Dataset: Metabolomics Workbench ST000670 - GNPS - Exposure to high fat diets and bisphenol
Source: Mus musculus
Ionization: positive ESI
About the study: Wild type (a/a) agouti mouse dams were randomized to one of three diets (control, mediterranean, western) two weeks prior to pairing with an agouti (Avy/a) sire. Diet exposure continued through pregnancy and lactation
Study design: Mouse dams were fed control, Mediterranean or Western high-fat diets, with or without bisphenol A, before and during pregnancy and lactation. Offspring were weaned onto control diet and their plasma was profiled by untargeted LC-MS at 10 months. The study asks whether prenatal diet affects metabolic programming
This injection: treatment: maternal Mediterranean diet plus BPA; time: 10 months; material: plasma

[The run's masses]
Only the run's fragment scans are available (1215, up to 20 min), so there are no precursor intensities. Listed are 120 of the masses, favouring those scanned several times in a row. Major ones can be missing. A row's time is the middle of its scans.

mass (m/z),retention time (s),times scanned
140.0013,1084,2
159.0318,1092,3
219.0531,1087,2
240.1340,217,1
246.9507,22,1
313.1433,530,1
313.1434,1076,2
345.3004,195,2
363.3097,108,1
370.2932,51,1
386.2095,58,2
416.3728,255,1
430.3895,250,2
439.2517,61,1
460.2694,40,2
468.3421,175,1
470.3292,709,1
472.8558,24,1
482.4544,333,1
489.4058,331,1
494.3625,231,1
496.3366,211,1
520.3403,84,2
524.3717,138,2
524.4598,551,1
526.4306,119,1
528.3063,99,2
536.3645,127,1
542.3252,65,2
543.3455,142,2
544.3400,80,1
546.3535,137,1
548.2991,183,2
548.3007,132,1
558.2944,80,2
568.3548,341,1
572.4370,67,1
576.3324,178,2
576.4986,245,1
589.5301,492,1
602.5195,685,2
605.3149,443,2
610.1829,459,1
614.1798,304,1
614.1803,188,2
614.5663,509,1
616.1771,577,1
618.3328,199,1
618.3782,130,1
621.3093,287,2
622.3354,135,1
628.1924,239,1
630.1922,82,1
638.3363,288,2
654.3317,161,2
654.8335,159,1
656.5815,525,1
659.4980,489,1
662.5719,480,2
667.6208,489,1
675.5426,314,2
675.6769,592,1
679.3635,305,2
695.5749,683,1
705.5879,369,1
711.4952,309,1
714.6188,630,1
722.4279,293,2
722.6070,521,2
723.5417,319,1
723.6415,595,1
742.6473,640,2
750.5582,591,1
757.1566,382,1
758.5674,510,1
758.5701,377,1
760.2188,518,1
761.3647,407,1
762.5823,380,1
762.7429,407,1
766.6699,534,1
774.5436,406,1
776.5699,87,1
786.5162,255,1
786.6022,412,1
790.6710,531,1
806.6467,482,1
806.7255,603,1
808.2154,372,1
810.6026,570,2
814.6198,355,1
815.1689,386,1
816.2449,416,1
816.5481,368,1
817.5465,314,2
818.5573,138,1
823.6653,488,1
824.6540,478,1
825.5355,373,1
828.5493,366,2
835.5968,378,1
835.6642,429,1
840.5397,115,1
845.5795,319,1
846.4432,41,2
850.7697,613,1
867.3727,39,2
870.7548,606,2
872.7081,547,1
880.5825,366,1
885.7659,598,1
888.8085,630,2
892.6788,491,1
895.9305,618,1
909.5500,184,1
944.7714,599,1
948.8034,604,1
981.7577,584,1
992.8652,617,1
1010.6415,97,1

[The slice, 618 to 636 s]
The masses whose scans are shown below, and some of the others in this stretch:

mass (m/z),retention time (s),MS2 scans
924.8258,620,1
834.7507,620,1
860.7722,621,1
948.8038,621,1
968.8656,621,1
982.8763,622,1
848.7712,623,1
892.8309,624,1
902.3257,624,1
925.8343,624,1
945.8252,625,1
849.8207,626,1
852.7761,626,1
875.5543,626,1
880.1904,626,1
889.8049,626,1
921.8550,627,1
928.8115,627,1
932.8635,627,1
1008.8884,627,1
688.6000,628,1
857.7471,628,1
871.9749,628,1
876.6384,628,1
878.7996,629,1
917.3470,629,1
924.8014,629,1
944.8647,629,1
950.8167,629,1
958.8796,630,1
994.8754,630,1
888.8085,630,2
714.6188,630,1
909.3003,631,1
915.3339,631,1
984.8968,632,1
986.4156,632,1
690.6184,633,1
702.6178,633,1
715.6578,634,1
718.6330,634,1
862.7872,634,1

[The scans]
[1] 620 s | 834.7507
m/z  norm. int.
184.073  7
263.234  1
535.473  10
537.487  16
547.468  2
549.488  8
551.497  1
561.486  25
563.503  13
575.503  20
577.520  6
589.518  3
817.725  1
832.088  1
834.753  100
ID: Lipid: TG 49:2 (C52H96O6, [M+NH4]+).

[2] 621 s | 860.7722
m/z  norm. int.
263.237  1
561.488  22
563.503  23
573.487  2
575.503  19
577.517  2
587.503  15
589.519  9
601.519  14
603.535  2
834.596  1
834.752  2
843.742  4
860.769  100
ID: Level 3: TG 51:3 | C54H98O6 | [M+NH4]+.

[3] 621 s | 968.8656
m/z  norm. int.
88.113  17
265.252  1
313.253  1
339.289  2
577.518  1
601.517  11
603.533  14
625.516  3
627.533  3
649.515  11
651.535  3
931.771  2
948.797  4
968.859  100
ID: Assigned product ions: 627.533 C41H71O4+, 625.516 C41H69O4+, 603.533 C39H71O4+, 601.517 C39H69O4+, 577.518 C37H69O4+, 339.289 C21H39O3+. Best ion formula, uncertain: C62H114NO6+.

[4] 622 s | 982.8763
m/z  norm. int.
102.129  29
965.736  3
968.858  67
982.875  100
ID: Best ion formula, uncertain: C63H116NO6+. A better scan would help confirm this.

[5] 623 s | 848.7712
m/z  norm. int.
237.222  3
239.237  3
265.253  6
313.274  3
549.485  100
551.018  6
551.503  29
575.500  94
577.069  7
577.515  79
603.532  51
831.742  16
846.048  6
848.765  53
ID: [M+NH4]+ of TG 50:2, C53H98O6 (rule-based lipid annotation).

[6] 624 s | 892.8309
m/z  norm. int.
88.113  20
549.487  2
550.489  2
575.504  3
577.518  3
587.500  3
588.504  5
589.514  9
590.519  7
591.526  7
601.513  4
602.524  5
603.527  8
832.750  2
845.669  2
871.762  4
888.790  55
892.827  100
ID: Assigned product ions: 577.518 C37H69O4+, 549.487 C35H65O4+. Best ion formula, uncertain: C56H110NO6+.

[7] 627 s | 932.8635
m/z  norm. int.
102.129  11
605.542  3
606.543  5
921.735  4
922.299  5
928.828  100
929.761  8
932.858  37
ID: Best ion formula, uncertain: C59H114NO6+. Some main peaks are unassigned, so the spectrum may be mixed.

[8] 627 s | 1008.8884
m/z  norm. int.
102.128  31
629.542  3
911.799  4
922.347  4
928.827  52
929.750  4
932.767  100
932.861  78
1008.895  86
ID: Best ion formula, uncertain: C65H118NO6+. A better scan would help confirm this.

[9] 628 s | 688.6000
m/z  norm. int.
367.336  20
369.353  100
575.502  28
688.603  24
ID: Ion formula C47H78NO2+; adduct and structure open. Class: Steroids and steroid derivatives.

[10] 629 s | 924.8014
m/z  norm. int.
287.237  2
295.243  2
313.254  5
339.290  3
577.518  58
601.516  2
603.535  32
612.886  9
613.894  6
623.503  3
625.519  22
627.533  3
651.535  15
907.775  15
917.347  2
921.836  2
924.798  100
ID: Lipid: TG 56:6 (C59H102O6, [M+NH4]+). Sum composition; the individual chains are not resolved.

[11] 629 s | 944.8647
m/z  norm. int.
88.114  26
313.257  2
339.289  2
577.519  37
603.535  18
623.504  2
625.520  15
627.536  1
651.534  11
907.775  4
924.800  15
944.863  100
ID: Best ion formula, uncertain: C60H114NO6+.

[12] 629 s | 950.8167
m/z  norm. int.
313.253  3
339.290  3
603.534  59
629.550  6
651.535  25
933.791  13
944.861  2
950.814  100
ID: [M+NH4]+ of TG 58:7, C61H104O6 (rule-based lipid annotation).

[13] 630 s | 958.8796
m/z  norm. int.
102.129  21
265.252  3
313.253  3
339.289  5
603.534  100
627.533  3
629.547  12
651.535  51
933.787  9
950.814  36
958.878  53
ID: Assigned ions: 629.547 C41H73O4+, 603.534 C39H71O4+, 339.289 C21H39O3+. Ion formula C61H116NO6+; adduct and structure open. Class: Glycerolipids.

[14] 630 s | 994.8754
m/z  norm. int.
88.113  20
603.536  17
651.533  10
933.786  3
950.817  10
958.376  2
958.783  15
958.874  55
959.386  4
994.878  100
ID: Fragments: 950.817 C61H108NO6+, 651.533 C43H71O4+, 603.536 C39H71O4+. Best ion formula, uncertain: C64H116NO6+.

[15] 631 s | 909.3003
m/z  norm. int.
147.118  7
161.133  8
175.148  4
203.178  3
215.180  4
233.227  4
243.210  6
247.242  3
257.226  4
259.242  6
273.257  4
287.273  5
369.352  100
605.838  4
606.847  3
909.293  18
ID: Small ions: 161.133 C12H17+, 147.118 C11H15+.

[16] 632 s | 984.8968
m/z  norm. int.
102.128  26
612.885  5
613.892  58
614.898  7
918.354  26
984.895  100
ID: Best ion formula, uncertain: C63H118NO6+.

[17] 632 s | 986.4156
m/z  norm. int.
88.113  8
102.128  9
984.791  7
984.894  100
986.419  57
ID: Small ions: 102.128 C6H16N+, 88.113 C5H14N+.

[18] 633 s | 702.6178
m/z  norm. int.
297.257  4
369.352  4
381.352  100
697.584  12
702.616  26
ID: Fragments: 381.352 C28H45+, 297.257 C22H33+. [M+NH4]+ of C48H76O2; probably SE 28:2/20:4, CCC=CCC=CCC=CCC=CCCCCCCC(=O)OC1CCC2(C)C(=CCC3C2CCC2(C)C(C(C)C=CC(C)C(C)C)CCC32)C1 or a near isomer. Class: Steroids and steroid derivatives.

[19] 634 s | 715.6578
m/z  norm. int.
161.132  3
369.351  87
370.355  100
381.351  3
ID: Formula candidates: C42H87N2O6+, score 0.39.

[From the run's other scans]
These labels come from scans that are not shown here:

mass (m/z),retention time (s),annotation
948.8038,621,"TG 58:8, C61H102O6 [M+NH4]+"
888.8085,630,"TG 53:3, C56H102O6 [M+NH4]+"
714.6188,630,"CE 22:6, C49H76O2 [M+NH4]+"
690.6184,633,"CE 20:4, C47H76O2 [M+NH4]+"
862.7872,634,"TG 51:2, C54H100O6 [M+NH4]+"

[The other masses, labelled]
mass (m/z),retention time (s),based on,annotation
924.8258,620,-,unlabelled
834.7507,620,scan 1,"TG 49:2, C52H96O6 [M+NH4]+"
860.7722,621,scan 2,"TG 51:3, C54H98O6 [M+NH4]+"
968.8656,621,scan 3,tentatively C62H114NO6+
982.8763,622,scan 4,tentatively C63H116NO6+
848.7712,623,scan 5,"TG 50:2, C53H98O6 [M+NH4]+"
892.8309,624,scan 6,tentatively C56H110NO6+
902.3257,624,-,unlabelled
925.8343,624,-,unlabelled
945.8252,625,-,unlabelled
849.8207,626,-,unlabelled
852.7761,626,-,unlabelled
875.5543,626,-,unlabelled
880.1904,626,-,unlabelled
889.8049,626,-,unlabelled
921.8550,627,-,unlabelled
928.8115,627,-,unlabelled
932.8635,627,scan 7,tentatively C59H114NO6+ (the spectrum may be mixed)
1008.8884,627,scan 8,tentatively C65H118NO6+
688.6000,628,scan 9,C47H78NO2+
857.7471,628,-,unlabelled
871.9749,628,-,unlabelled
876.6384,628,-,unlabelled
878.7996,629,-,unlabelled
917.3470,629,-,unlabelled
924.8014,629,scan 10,"TG 56:6, C59H102O6 [M+NH4]+"
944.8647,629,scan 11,tentatively C60H114NO6+
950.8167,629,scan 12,"TG 58:7, C61H104O6 [M+NH4]+"
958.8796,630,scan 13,C61H116NO6+
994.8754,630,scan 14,tentatively C64H116NO6+
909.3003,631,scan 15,unlabelled
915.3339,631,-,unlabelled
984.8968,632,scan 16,tentatively C63H118NO6+
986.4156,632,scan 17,unlabelled
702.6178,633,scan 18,"likely SE 28:2/20:4 or an isomer, C48H76O2 [M+NH4]+"
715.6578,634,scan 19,unlabelled
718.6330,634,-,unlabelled